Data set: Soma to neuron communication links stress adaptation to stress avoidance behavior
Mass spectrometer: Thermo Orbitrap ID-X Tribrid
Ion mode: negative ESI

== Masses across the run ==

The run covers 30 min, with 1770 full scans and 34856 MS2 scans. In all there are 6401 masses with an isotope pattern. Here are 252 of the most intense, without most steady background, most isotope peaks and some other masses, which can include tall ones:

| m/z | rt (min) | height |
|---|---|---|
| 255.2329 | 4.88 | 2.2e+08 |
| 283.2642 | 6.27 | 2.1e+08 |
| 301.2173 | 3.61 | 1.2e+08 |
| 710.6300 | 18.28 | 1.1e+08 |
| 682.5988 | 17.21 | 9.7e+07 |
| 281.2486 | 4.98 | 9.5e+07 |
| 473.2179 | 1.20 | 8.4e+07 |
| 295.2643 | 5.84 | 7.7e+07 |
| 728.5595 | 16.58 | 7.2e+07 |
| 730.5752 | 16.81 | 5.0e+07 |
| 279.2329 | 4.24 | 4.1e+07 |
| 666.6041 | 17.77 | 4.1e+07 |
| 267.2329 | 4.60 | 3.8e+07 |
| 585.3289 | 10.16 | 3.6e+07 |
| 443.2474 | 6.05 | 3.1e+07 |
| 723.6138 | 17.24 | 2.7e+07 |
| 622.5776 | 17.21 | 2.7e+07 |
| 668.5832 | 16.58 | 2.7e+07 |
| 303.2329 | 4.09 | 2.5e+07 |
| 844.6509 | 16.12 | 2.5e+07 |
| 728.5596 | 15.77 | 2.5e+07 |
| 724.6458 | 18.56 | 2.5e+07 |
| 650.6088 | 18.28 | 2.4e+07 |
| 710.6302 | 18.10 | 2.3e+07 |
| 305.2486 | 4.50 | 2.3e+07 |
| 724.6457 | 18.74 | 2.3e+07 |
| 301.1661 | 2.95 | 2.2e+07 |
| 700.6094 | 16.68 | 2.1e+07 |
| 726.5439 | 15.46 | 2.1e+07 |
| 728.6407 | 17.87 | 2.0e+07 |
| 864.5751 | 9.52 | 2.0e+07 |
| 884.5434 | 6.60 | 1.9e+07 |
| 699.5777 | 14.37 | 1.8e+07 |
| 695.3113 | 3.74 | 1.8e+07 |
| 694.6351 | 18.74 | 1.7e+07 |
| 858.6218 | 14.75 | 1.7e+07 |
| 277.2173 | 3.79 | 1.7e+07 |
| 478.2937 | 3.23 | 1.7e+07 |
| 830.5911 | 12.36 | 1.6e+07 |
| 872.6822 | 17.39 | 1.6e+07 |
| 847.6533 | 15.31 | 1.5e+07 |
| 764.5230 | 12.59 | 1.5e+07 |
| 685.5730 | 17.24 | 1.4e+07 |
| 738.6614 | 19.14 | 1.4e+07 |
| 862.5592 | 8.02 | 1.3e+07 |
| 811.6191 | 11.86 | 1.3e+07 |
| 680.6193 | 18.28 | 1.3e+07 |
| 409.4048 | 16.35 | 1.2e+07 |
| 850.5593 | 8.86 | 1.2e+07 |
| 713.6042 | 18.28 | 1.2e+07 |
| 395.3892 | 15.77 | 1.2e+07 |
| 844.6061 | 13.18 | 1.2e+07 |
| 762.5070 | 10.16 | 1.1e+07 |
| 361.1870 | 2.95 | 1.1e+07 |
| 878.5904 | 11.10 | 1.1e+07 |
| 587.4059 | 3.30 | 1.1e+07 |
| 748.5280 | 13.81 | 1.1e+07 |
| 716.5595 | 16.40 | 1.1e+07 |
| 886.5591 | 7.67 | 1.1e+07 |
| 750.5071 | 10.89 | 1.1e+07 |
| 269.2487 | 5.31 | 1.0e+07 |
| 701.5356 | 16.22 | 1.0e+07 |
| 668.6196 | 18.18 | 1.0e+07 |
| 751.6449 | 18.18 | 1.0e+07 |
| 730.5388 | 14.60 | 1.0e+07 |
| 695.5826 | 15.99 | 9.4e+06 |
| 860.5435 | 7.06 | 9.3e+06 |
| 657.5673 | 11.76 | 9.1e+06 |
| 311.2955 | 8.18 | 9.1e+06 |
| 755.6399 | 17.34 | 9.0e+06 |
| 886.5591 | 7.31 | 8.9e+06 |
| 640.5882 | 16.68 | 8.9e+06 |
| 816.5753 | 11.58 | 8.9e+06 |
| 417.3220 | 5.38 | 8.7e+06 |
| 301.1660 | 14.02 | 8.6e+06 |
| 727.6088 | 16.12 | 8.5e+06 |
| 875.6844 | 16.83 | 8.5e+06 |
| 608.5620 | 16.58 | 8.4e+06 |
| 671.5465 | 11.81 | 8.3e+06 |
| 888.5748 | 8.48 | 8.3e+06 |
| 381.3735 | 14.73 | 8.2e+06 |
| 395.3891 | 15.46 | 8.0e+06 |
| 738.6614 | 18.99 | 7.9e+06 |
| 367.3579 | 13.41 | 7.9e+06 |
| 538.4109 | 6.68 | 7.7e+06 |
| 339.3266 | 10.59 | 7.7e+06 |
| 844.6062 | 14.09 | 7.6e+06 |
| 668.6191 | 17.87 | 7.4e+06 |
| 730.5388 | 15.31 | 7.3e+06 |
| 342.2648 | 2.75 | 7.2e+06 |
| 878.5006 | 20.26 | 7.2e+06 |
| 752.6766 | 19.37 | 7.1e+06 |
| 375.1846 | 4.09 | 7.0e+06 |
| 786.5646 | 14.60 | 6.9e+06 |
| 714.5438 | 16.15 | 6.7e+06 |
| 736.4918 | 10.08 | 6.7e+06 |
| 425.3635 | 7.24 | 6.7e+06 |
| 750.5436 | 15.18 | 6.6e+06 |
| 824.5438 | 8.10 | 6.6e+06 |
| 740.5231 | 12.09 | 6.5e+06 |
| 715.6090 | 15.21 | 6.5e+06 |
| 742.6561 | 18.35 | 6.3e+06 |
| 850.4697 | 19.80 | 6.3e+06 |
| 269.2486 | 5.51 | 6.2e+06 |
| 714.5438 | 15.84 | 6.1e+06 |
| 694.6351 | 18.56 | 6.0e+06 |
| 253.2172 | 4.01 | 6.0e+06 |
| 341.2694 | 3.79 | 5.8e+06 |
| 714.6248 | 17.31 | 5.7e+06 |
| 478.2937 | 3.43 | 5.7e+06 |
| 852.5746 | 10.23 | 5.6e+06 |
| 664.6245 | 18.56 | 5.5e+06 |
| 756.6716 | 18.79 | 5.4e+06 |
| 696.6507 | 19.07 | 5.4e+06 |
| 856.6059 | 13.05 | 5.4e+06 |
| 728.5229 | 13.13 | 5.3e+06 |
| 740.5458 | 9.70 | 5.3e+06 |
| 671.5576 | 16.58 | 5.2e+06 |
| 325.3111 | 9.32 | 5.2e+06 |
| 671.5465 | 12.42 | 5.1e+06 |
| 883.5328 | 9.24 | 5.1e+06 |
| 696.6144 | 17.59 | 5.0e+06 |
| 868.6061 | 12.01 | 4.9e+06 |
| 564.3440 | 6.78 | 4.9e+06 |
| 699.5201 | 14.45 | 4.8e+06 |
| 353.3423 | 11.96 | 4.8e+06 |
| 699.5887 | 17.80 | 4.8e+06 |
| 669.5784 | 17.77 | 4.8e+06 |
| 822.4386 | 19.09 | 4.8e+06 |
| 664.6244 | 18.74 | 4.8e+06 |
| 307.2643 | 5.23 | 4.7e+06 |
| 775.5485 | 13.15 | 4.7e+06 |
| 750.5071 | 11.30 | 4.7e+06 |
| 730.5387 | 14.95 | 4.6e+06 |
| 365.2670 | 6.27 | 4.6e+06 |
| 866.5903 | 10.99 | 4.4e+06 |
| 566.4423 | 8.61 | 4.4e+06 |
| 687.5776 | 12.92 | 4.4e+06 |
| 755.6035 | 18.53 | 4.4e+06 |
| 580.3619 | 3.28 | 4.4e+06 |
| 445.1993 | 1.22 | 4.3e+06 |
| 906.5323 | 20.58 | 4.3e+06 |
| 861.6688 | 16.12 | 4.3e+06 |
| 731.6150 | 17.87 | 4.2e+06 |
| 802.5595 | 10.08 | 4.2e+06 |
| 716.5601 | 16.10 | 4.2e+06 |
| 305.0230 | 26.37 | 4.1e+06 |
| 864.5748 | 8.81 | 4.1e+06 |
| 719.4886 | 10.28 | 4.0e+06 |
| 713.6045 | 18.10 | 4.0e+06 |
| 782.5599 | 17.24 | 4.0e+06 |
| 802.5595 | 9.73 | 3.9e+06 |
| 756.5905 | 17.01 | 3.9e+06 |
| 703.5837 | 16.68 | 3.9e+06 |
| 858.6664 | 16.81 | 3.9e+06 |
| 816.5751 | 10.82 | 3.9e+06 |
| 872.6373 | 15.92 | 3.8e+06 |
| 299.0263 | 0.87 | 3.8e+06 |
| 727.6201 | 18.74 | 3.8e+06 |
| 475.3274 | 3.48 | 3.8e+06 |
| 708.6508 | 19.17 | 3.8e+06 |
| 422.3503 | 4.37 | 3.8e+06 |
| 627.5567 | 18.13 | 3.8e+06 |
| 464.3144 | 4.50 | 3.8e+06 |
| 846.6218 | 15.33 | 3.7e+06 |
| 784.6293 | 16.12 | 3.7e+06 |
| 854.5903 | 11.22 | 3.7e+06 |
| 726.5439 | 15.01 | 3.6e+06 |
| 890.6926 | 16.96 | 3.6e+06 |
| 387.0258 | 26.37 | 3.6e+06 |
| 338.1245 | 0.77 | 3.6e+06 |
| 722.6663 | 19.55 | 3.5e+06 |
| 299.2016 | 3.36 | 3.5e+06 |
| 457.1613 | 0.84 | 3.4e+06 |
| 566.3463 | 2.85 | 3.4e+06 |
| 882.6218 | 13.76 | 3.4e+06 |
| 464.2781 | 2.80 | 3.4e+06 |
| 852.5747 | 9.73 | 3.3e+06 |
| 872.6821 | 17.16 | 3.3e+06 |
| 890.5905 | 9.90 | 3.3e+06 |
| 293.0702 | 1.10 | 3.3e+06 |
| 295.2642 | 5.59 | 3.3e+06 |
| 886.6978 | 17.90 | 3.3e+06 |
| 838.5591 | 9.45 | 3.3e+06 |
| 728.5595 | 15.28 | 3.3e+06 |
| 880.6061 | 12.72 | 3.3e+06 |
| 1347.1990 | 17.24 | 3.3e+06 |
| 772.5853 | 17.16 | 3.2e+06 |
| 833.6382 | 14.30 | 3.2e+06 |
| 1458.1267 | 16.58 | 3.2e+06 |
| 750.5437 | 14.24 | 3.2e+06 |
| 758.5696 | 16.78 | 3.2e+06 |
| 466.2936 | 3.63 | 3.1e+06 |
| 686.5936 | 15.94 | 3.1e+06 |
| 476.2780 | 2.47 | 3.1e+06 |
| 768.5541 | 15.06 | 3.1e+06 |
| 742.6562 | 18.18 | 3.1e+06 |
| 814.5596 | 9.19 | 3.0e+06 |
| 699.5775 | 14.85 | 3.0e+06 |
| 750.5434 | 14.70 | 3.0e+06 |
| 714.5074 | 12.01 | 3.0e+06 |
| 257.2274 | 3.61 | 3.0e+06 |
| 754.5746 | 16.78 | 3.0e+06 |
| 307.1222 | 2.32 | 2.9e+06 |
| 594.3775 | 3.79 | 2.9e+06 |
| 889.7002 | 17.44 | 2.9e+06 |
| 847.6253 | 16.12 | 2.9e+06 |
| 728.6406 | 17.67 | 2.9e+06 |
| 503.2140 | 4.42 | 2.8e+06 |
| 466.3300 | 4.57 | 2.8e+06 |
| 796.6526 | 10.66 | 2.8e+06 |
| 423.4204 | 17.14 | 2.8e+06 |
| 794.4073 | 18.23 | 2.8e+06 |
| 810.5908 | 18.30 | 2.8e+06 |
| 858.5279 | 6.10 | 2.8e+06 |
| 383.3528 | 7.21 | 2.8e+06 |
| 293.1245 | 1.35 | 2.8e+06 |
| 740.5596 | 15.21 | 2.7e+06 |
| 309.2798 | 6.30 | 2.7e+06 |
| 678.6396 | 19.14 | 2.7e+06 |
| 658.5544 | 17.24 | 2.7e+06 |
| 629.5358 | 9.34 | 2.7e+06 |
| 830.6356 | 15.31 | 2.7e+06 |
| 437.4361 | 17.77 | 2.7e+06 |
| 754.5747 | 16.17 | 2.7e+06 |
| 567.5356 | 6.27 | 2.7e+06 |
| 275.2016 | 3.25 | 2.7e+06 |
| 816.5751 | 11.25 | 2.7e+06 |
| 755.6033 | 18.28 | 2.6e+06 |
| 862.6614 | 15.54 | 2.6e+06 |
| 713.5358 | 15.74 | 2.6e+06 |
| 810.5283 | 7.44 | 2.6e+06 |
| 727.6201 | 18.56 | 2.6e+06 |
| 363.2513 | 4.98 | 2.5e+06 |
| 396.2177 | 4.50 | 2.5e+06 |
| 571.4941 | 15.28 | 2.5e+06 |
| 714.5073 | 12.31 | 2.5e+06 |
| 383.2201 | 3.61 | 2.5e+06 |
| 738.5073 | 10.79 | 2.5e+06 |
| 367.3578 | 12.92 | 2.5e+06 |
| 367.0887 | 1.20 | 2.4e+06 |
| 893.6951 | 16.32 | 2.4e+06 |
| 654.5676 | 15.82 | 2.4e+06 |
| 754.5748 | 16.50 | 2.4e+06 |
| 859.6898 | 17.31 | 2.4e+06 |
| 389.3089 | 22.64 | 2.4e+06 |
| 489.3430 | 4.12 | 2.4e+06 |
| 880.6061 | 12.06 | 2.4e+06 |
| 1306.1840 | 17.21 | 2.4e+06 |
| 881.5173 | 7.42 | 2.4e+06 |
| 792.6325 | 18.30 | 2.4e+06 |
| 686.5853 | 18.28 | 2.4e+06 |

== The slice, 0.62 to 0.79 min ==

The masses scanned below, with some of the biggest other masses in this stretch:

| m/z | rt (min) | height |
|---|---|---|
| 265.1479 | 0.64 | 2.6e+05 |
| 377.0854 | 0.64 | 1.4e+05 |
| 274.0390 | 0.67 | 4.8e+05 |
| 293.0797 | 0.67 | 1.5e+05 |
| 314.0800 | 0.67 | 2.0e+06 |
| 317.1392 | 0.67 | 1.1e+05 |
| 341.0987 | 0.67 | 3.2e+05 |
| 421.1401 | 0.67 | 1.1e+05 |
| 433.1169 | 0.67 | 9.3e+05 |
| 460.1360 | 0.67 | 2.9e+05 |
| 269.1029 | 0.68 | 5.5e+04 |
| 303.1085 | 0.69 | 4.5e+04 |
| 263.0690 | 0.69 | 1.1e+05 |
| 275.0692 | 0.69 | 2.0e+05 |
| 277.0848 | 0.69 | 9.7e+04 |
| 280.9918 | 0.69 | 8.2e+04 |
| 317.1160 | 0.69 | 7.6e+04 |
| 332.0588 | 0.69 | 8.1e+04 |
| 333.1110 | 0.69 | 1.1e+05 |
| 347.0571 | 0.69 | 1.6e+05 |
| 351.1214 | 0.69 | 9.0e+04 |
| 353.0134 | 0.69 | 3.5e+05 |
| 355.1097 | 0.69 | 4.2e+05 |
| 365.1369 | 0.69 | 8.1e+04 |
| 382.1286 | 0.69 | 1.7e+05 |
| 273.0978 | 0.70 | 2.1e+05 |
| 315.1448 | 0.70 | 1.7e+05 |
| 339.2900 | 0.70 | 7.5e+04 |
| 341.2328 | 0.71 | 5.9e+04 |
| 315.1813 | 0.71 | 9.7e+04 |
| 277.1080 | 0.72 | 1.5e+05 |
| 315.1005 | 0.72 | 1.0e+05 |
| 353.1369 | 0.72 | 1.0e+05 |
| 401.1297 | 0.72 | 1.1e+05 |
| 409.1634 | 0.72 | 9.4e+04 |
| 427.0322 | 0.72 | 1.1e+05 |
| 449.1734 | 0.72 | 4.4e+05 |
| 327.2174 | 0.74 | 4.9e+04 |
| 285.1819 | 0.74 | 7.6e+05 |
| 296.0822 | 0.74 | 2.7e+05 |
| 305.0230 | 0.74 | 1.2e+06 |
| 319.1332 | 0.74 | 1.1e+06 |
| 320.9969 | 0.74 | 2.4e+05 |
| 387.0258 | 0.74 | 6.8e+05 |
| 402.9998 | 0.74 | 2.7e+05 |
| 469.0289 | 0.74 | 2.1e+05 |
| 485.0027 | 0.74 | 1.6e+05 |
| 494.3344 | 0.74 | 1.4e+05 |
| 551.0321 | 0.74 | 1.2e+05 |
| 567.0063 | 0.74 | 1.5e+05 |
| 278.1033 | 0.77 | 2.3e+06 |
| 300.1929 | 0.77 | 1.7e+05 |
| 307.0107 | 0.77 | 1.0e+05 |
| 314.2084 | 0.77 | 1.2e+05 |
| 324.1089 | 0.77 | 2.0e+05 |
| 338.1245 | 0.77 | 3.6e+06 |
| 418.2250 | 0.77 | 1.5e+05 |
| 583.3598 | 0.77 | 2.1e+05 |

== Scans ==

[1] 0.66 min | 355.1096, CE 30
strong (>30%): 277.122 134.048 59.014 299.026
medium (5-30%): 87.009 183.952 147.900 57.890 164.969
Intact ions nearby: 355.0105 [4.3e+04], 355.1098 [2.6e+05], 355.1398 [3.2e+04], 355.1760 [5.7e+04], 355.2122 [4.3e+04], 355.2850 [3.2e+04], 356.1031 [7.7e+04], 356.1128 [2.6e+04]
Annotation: Ion C13H24ClN2O5S-, likely [M+Cl]- of C13H24N2O5S; structure open. (p = 0.93). Class: Carboxylic acids and derivatives. Another ion of the same compound would help confirm this.
Peaks:
  134.048 C7H6N2O-•
  87.009 C3H3O3-
  59.014 C2H3O2-

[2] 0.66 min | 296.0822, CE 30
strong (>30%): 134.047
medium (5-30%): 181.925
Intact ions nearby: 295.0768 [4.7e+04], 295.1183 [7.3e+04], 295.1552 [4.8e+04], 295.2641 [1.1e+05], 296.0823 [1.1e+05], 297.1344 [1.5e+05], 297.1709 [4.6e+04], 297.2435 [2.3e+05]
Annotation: Ion C11H14N5O3S-, likely [M-H]- of C11H15N5O3S; structure open. This scan alone may not settle the call. (p = 0.76).
Peaks:
  134.047 C5H4N5- (C6H10O3S lost)
Ranked candidates for C11H15N5O3S [M-H]-:
  5'-methylthioadenosine, CSCC1OC(n2cnc3c(N)ncnc32)C(O)C1O 23%
  not listed 77%

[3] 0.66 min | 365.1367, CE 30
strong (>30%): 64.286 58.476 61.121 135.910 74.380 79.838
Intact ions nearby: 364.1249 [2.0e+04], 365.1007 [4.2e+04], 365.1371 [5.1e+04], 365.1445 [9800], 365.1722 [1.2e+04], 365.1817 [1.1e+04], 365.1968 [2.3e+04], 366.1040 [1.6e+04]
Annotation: Ion formula probably C16H26ClO7-. Another ion of the same compound would help confirm this. Much of the strong signal is not assigned to this ion. The spectrum may be mixed.

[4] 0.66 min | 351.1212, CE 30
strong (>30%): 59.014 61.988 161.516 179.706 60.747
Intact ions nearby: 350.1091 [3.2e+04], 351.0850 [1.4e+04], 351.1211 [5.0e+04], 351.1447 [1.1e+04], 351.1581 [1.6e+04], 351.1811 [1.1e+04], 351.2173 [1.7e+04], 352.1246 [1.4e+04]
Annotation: Ion formula probably C15H24ClO7-. Another ion of the same compound would help confirm this. Much of the strong signal is not assigned to this ion. The spectrum may be mixed.

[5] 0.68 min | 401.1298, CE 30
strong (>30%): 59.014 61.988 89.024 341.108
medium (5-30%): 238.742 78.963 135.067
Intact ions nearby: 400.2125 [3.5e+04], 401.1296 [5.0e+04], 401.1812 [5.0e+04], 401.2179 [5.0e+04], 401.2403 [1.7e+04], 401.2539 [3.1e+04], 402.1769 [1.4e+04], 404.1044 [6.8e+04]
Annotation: Ion formula C14H25O13-; adduct and structure open. (p = 0.99).
Peaks:
  341.108 C12H21O11- (C2H4O2 lost)
  135.067 C5H11O4-
  89.024 C3H5O3-
  59.014 C2H3O2-

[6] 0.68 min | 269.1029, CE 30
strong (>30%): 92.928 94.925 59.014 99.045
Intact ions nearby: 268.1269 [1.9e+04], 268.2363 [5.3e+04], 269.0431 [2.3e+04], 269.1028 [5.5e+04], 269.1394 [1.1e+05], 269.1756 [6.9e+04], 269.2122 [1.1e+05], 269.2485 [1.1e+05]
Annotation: Ion formula probably C13H17O6-. This scan alone may not settle the call. The spectrum may be mixed.

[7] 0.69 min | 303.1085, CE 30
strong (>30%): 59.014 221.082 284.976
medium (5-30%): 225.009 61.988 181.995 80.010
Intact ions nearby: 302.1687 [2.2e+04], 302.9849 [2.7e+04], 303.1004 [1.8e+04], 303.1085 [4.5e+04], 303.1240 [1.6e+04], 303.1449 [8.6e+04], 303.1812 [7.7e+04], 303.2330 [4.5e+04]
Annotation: Ion formula probably C13H19O8-. This scan alone may not settle the call. (p = 0.87) The spectrum may be mixed.
Peaks:
  221.082 C12H13O4-
  59.014 C2H3O2-

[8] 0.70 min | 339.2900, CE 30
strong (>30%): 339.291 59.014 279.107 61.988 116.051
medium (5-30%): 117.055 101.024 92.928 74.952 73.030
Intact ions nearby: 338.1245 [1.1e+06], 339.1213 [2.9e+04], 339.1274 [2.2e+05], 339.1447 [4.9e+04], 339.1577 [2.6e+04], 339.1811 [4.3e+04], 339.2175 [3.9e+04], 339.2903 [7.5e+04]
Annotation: Ion formula probably C21H39O3-. This scan alone may not settle the call. The spectrum may be mixed.

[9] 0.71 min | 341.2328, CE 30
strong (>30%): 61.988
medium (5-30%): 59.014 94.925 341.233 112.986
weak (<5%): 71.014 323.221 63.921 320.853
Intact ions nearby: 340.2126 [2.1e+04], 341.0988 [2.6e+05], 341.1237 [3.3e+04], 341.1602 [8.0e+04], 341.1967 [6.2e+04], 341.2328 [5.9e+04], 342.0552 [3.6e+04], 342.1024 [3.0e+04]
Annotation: Ion formula C19H33O5-; adduct and structure open. This scan alone may not settle the call. Much of the strong signal is not assigned to this ion. The spectrum may be mixed.

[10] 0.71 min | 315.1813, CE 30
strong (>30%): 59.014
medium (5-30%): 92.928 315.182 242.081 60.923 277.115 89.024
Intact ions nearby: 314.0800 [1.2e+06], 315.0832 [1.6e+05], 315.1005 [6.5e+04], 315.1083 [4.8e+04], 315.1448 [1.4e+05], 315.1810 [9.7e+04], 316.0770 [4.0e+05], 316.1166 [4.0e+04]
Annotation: Ion formula C16H27O6-; adduct and structure open. This scan alone may not settle the call. (p = 0.97) The spectrum may be mixed.
Peaks:
  315.182 precursor
  89.024 C3H5O3-
  59.014 C2H3O2-

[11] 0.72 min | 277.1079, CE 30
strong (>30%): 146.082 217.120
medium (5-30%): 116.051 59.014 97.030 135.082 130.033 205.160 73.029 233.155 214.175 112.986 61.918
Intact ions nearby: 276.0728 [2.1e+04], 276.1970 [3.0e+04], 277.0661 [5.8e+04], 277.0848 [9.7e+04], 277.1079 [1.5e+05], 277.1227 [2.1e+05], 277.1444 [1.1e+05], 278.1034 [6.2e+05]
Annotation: Ion formula C15H17O5-; adduct and structure open. This scan alone may not settle the call. Much of the strong signal is not assigned to this ion. The spectrum may be mixed.

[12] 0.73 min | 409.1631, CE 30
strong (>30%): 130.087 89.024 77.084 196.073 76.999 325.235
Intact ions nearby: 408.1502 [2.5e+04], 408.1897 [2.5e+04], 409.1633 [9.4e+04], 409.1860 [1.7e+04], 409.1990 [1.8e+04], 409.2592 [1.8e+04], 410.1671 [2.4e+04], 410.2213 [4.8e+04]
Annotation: Ion formula probably C18H30ClO8-. Another ion of the same compound would help confirm this. Much of the strong signal is not assigned to this ion.

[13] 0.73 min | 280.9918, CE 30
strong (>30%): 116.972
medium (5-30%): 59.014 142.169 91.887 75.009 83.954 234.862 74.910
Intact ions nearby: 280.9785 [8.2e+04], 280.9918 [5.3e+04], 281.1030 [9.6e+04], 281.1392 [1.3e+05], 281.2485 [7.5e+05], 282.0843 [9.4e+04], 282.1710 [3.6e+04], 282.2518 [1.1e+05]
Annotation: Reads as inorganic or metal-containing ion. (p = 0.65) The spectrum may be mixed.

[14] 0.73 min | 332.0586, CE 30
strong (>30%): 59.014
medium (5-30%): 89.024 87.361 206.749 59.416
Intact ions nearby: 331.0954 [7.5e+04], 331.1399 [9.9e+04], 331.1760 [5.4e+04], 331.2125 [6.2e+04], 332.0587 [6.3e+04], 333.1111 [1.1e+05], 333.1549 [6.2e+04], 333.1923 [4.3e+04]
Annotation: Elutes with scan 2, and the two masses fit one molecule, C11H15N5O3S, as [M-H]- there and [M+Cl]- here. That would make the ion C11H15ClN5O3S-.
Peaks:
  89.024 C3H5O3-
  59.014 C2H3O2-

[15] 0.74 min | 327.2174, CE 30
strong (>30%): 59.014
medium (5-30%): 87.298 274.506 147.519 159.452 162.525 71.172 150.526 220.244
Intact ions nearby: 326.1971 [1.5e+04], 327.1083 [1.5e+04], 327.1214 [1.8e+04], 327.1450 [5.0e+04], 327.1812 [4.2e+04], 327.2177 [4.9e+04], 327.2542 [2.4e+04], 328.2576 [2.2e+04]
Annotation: Ion formula C18H31O5-; adduct and structure open. This scan alone may not settle the call. Much of the strong signal is not assigned to this ion. The spectrum may be mixed.

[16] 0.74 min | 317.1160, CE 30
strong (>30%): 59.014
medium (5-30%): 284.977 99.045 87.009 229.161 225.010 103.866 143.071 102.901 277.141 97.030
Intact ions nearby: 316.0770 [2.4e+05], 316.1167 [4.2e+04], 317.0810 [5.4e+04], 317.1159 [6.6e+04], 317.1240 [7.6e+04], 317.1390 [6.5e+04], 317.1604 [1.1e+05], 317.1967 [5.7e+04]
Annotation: Ion formula probably C15H22ClO5-. Another ion of the same compound would help confirm this. (p = 0.79) The spectrum may be mixed.
Peaks:
  143.071 C7H11O3- (C8H11ClO2 lost)
  99.045 C5H7O2-
  97.030 C5H5O2-
  87.009 C3H3O3-
  59.014 C2H3O2-

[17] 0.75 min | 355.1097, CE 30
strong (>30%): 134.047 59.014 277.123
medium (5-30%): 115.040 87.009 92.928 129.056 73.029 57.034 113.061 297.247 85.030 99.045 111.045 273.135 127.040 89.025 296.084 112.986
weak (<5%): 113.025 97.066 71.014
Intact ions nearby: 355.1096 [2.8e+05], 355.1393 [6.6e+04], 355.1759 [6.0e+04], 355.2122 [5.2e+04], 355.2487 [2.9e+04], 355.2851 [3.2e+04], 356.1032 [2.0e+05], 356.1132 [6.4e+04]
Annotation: Ion C13H24ClN2O5S-, likely [M+Cl]- of C13H24N2O5S; structure open. (p = 0.93) Class: Carboxylic acids and derivatives. Another ion of the same compound would help confirm this. The spectrum may be mixed.
Peaks:
  277.123 C11H21N2O4S- (C2H3ClO lost)
  129.056 C6H9O3-
  127.040 C6H7O3-
  115.040 C5H7O3-
  113.061 C6H9O2-
  113.025 C5H5O3-
  111.045 C6H7O2-
  99.045 C5H7O2-
  97.066 C6H9O-
  89.025 C3H5O3-
  87.009 C3H3O3-
  85.030 C4H5O2-
  73.029 C3H5O2-
  71.014 C3H3O2-
  59.014 C2H3O2-
  57.034 C3H5O-

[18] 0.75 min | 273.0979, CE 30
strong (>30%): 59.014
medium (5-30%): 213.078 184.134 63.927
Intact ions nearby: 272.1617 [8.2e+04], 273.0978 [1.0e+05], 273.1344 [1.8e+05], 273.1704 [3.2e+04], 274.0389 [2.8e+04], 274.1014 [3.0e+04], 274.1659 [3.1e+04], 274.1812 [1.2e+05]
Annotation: Ion formula C12H17O7-; adduct and structure open. (p = 0.94).
Peaks:
  213.078 C10H13O5- (C2H4O2 lost)
  59.014 C2H3O2-

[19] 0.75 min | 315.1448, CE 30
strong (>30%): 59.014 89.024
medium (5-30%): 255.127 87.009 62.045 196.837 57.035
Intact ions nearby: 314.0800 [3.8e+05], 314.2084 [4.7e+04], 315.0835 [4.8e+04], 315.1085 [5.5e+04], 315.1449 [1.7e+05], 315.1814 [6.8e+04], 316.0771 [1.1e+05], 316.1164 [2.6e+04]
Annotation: Ion formula C15H23O7-; adduct and structure open. (p = 0.93).
Peaks:
  89.024 C3H5O3-
  87.009 C3H3O3-
  59.014 C2H3O2-
  57.035 C3H5O-

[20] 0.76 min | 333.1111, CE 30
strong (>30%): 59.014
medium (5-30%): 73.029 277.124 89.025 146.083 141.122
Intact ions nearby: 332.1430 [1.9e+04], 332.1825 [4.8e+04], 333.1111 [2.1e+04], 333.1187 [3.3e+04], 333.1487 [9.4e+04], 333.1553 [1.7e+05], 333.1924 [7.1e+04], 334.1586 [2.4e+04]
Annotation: Unassigned. The spectrum may be mixed.

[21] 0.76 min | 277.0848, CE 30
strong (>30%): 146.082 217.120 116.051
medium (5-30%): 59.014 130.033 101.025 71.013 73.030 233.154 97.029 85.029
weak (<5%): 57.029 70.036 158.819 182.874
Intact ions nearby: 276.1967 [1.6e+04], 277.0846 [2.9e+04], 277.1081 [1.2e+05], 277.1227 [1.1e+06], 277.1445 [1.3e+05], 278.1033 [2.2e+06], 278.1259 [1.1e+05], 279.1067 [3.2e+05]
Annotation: Unassigned. The spectrum may be mixed.

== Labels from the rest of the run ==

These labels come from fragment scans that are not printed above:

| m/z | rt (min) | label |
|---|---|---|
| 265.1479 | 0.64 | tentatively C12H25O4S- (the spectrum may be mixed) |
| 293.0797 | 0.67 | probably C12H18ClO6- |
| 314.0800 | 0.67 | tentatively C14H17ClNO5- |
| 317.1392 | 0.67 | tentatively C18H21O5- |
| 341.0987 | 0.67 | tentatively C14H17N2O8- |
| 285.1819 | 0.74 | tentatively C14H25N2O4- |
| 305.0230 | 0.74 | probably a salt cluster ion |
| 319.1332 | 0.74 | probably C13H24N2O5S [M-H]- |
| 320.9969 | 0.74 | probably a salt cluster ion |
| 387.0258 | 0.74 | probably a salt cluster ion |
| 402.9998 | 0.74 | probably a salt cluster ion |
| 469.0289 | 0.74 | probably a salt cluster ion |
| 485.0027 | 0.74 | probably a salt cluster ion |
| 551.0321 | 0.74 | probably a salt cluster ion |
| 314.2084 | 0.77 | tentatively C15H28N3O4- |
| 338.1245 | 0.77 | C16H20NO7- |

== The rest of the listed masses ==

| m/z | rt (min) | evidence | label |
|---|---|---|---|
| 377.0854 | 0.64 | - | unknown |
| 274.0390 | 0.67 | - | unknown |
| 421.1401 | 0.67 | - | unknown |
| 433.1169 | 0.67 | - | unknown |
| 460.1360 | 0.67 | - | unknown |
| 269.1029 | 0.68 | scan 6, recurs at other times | tentatively C13H17O6- (the spectrum may be mixed) (perhaps background, or a peak's tail) |
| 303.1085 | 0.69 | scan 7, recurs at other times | tentatively C13H19O8- (the spectrum may be mixed) (perhaps background, or a peak's tail) |
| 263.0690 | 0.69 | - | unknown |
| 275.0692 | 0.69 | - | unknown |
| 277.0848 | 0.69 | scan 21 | unknown |
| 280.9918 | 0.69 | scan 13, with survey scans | probably an isotope peak of 278.9948 |
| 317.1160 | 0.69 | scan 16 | tentatively C15H22ClO5- (the spectrum may be mixed) |
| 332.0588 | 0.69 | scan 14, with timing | probably [M+Cl]- of the molecule that gives 296.0822 (C11H15N5O3S) |
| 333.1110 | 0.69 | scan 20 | unknown |
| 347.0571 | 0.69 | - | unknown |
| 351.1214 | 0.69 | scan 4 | tentatively C15H24ClO7- (the spectrum may be mixed) |
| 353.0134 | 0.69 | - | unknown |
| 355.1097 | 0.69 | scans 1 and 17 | probably C13H24N2O5S [M+Cl]- |
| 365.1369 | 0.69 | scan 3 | tentatively C16H26ClO7- (the spectrum may be mixed) |
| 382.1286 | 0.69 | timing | probably [M+NO3]- of the molecule that gives 355.1097 (C13H24N2O5S) |
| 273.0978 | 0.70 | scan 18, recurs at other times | C12H17O7- (perhaps background, or a peak's tail) |
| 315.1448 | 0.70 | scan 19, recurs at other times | C15H23O7- (perhaps background, or a peak's tail) |
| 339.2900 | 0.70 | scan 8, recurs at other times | tentatively C21H39O3- (the spectrum may be mixed) (perhaps background, or a peak's tail) |
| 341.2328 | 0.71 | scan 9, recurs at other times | probably C19H33O5- (the spectrum may be mixed) (perhaps background, or a peak's tail) |
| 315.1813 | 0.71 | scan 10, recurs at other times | probably C16H27O6- (the spectrum may be mixed) (perhaps background, or a peak's tail) |
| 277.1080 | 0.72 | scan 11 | probably C15H17O5- (the spectrum may be mixed) |
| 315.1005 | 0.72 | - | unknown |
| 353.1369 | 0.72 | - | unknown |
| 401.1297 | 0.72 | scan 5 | C14H25O13- |
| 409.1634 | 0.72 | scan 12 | tentatively C18H30ClO8- (the spectrum may be mixed) |
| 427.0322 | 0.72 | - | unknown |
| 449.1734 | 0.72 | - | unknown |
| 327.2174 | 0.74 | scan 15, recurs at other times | probably C18H31O5- (the spectrum may be mixed) (perhaps background, or a peak's tail) |
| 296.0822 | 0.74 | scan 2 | probably C11H15N5O3S [M-H]- |
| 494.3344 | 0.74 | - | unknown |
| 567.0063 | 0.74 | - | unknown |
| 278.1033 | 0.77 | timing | probably [M-H]- of the molecule that gives 338.1245 (C14H17NO5) |
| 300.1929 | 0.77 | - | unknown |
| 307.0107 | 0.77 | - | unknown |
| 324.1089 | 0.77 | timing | probably [M+HCOO]- of the molecule that gives 338.1245 (C14H17NO5) |
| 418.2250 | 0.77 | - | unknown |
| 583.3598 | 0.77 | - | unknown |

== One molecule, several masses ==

- At 0.69 min, 2 masses probably come from one molecule, C13H24N2O5S: 355.1097 [M+Cl]- and 382.1286 [M+NO3]-.
- At 0.74 min, 2 masses probably come from one molecule, C11H15N5O3S: 296.0822 [M-H]- and 332.0588 [M+Cl]-.
- At 0.77 min, 3 masses probably come from one molecule, C14H17NO5: 338.1245 [M+CH3COO]-, 278.1033 [M-H]- and 324.1089 [M+HCOO]-.